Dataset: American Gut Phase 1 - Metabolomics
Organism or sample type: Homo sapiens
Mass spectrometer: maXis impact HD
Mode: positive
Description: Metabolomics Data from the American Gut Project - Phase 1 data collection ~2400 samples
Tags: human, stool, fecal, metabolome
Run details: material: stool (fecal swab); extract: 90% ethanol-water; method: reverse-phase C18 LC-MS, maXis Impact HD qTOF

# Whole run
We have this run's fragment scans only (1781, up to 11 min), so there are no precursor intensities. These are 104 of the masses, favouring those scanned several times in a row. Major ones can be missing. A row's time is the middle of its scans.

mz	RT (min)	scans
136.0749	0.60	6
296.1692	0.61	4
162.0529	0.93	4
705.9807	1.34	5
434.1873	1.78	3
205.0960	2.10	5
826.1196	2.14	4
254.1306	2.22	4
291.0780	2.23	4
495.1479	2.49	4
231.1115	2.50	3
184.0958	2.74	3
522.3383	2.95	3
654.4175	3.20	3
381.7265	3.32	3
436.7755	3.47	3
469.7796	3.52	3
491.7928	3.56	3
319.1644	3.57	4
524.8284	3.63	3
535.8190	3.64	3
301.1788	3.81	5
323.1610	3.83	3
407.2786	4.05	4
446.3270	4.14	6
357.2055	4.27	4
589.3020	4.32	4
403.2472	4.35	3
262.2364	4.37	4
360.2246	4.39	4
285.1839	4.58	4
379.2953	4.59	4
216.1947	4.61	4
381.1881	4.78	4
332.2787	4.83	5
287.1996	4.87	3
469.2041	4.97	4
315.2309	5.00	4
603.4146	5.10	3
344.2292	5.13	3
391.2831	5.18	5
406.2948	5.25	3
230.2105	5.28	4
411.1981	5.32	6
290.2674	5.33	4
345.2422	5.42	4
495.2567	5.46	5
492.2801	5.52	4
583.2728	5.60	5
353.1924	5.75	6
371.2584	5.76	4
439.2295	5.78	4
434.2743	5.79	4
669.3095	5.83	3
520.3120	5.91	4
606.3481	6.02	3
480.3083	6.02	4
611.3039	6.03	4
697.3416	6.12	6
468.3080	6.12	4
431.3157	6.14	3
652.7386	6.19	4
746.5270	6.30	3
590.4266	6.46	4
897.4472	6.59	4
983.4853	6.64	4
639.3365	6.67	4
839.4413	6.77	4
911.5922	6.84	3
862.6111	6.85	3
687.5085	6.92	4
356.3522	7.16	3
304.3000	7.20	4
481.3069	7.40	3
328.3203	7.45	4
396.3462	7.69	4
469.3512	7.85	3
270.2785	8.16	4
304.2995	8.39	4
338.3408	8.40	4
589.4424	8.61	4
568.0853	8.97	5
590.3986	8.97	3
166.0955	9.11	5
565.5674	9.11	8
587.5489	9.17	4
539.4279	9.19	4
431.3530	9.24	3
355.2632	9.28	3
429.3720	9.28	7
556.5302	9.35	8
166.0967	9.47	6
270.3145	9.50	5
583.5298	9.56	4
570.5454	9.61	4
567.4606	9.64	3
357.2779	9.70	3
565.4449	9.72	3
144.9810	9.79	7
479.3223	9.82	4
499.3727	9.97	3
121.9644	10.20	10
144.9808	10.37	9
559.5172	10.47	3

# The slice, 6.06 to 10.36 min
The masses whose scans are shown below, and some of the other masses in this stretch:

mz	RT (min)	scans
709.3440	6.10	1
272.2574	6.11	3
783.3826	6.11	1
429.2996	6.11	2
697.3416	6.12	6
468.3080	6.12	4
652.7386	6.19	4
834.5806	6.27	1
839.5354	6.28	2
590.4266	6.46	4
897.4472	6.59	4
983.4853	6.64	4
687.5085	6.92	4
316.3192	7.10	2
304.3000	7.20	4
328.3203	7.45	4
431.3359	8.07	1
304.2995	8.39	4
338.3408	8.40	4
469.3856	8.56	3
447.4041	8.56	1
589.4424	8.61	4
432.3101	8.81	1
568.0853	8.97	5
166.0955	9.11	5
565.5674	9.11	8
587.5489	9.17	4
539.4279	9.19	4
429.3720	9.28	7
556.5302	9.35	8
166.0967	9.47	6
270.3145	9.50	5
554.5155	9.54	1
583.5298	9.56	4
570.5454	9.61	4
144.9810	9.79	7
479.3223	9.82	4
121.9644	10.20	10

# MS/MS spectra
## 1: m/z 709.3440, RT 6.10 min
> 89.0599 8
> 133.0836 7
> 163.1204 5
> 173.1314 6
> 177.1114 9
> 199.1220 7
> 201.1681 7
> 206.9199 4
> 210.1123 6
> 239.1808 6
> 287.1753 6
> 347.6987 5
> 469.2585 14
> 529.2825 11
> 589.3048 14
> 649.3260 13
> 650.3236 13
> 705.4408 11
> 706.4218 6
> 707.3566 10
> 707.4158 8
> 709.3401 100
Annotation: Ion formula probably C34H54NaO14+. This scan alone may not settle the call.

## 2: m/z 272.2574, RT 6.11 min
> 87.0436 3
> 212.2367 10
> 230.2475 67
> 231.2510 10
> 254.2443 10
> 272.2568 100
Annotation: Tentatively N-dodecyl-N-(2-hydroxyethyl)acetamide, CCCCCCCCCCCCN(CCO)C(C)=O or a related isomer (C16H33NO2, [M+H]+). Class: Carboxylic acids and derivatives.
Annotated peaks:
  272.2568: C16H34NO2+ (precursor)
  230.2475: C14H32NO+ (loss of C2H2O)
  212.2367: C14H30N+ (loss of C2H4O2)
  87.0436: C4H7O2+ (loss of C12H27N)

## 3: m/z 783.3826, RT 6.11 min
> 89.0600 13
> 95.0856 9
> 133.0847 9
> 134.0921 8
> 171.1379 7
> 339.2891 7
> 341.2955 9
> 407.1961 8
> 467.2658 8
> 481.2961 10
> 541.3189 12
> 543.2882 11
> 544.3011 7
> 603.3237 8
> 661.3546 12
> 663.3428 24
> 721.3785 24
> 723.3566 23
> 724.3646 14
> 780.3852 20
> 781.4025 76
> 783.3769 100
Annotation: Precursor loses C2H4O2 to 723.3566. Small ions: 171.1379 C10H19O2+, 95.0856 C7H11+, 89.0600 C4H9O2+. Commonly read as 89.0600 (polyethylene glycol unit), though other structures fit. No confident formula. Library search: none.

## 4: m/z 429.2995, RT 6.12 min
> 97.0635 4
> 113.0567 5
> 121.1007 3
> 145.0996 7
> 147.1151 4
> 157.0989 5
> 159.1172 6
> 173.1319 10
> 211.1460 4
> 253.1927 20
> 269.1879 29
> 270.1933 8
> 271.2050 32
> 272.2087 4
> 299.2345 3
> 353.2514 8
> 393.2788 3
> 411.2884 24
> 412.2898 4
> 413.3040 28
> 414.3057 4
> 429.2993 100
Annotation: The ion is C27H41O4+.
Annotated peaks:
  429.2993: C27H41O4+ (precursor)
  411.2884: C27H39O3+ (loss of H2O)
  393.2788: C27H37O2+ (loss of 2 H2O)
  299.2345: C21H31O+ (loss of C6H10O3)
  271.2050: C19H27O+ (loss of C8H14O3)
  269.1879: C19H25O+ (loss of C8H16O3)
  253.1927: C19H25+ (loss of C8H16O4)
  211.1460: C16H19+
  173.1319: C13H17+
  147.1151: C11H15+
  145.0996: C11H13+
  121.1007: C9H13+
  97.0635: C6H9O+

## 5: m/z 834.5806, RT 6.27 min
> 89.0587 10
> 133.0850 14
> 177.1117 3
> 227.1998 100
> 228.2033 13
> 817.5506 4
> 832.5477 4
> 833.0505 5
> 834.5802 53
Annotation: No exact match. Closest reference: *OCC(COP(=O)(O)OCC(CO)O*)O* with * = 3 chains, 42:2 in total ([M+NH4]+ 890.6481), shifted by -56.0626 (-C4H8). 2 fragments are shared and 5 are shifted. Likely C44H81O11P, observed as [M+NH4]+. Treat the relationship as a lead only.
Annotated peaks:
  834.5802: C44H85NO11P+ (precursor)
  227.1998: C14H27O2+

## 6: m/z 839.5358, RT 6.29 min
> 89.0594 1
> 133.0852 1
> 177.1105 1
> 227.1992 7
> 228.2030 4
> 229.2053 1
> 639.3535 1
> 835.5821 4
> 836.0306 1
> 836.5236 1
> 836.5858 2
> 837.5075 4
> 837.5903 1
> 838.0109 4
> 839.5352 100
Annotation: Appears at about the same time as scan 5, and together they fit one molecule, C44H81O11P, as [M+NH4]+ there and [M+Na]+ here. From this scan alone: Tentatively CCCCCCCCCCCC(=O)OCCOCCOCCOCCOCCOCCOCCOCCOCCOCCOCCOCCOCCOCCO or a related isomer (C40H80O16, [M+Na]+).

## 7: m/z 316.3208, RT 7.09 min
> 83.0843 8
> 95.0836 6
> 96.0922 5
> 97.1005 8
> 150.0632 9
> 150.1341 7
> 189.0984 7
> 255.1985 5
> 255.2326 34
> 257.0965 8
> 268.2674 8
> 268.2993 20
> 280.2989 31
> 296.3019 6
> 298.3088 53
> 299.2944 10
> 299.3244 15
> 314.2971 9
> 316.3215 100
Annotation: The ion is C19H42NO2+.
Annotated peaks:
  316.3215: C19H42NO2+ (precursor)
  299.2944: C19H39O2+ (loss of NH3)
  298.3088: C19H40NO+ (loss of H2O)
  280.2989: C19H38N+ (loss of 2 H2O)
  268.2993: C18H38N+ (loss of CH4O2)
  97.1005: C7H13+
  83.0843: C6H11+

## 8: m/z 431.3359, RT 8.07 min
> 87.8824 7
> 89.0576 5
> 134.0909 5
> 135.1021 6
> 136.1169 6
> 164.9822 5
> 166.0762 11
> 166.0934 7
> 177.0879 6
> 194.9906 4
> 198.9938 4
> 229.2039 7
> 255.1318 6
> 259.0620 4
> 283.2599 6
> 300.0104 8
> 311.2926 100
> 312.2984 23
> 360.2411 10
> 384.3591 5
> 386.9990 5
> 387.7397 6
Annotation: The ion is C24H47O6+.
Annotated peaks:
  311.2926: C20H39O2+ (loss of C4H8O4)
  283.2599: C18H35O2+ (loss of C6H12O4)

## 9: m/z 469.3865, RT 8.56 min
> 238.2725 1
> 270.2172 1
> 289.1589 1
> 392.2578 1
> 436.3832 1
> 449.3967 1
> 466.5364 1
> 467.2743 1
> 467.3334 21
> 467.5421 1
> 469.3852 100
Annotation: Ion formula probably C26H54NaO5+. Another ion of the same compound would help confirm this.

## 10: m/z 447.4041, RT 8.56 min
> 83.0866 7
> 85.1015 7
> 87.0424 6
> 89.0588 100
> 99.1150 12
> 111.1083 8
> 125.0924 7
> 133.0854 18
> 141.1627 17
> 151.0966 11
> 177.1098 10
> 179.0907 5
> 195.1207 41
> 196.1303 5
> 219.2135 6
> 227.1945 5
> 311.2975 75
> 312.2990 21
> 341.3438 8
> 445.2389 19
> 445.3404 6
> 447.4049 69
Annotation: Tentatively 2-[2-[2-(2-octadecoxyethoxy)ethoxy]ethoxy]ethanol, CCCCCCCCCCCCCCCCCCOCCOCCOCCOCCO or a related isomer (C26H54O5, [M+H]+). Class: Organooxygen compounds.
Annotated peaks:
  447.4049: C26H55O5+ (precursor)
  195.1207: C8H19O5+
  179.0907: C7H15O5+
  151.0966: C6H15O4+
  141.1627: C10H21+
  85.1015: C6H13+

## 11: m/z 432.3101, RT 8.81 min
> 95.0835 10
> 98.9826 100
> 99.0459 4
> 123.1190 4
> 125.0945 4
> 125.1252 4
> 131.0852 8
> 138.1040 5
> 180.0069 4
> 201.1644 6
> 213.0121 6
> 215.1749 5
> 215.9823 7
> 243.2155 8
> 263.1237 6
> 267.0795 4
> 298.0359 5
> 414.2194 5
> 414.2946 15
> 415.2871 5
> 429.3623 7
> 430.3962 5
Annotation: Ion formula probably C26H42NO4+. Some main peaks are unassigned, so the spectrum may be mixed.

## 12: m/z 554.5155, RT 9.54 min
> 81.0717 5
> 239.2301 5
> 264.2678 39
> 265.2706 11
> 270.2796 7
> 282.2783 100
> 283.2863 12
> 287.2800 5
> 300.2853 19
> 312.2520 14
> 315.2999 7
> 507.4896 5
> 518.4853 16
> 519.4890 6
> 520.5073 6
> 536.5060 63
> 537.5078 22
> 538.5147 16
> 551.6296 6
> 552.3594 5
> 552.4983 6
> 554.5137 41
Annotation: C34H68NO4+; most likely C34H67NO4 as [M+H]+. No structure assigned. Class: Sphingolipids.
Annotated peaks:
  554.5137: C34H68NO4+ (precursor)
  312.2520: C18H34NO3+
  282.2783: C18H36NO+
  264.2678: C18H34N+

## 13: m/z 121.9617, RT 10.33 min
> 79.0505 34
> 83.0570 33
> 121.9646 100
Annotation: Reads as inorganic or metal-containing ion. This scan alone may not settle the call.

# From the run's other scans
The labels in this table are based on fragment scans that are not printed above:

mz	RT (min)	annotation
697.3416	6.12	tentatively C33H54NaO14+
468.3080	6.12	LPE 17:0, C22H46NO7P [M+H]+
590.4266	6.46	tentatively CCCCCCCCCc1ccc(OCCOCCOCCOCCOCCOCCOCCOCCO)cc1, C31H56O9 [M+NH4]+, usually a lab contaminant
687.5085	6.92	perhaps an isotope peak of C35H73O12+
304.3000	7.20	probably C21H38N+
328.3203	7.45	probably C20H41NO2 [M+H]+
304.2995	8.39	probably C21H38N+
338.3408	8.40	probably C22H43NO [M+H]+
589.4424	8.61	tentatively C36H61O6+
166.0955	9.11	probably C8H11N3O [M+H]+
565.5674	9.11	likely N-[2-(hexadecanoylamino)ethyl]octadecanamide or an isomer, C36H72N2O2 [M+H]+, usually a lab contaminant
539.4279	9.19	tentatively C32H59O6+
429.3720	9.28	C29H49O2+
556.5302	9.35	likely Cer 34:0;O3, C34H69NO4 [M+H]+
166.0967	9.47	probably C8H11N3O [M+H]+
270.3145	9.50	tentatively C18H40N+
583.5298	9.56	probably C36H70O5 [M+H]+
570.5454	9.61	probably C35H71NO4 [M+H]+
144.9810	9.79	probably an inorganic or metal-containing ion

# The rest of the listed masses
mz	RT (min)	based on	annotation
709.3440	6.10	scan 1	tentatively C34H54NaO14+
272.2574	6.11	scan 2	tentatively N-dodecyl-N-(2-hydroxyethyl)acetamide or an isomer, C16H33NO2 [M+H]+, usually a lab contaminant
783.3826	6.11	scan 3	unlabelled
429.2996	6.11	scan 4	C27H41O4+
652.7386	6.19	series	probably a PEG-type polymer or detergent, one of a series with steps of C2H4O
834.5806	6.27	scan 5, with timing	probably C44H81O11P [M+NH4]+, though it may just be [M+NH4]+ of the molecule that gives 839.5354 (C40H80O16), usually a lab contaminant
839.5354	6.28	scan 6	tentatively CCCCCCCCCCCC(=O)OCCOCCOCCOCCOCCOCCOCCOCCOCCOCCOCCOCCOCCOCCO or an isomer, C40H80O16 [M+Na]+, usually a lab contaminant
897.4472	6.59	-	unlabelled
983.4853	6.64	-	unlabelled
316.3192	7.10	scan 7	C19H42NO2+
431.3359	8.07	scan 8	C24H47O6+
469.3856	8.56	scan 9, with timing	probably [M+Na]+ of the molecule that gives 447.4041 (C26H54O5), usually a lab contaminant
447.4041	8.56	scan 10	tentatively 2-[2-[2-(2-octadecoxyethoxy)ethoxy]ethoxy]ethanol or an isomer, C26H54O5 [M+H]+, usually a lab contaminant
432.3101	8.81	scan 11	tentatively C26H42NO4+ (the spectrum may be mixed)
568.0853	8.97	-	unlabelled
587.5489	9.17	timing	probably [M+Na]+ of the molecule that gives 565.5674 (likely N-[2-(hexadecanoylamino)ethyl]octadecanamide or an isomer), usually a lab contaminant
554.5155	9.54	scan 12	probably C34H67NO4 [M+H]+
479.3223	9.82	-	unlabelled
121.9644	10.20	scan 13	probably an inorganic or metal-containing ion

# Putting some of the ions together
- At 8.56 min, 2 masses probably come from one molecule, tentatively 2-[2-[2-(2-octadecoxyethoxy)ethoxy]ethoxy]ethanol or an isomer (C26H54O5), usually a lab contaminant: 447.4041 [M+H]+ and 469.3856 [M+Na]+.
- At 9.11 min, 2 masses probably come from one molecule, likely N-[2-(hexadecanoylamino)ethyl]octadecanamide or an isomer (C36H72N2O2), usually a lab contaminant: 565.5674 [M+H]+ and 587.5489 [M+Na]+.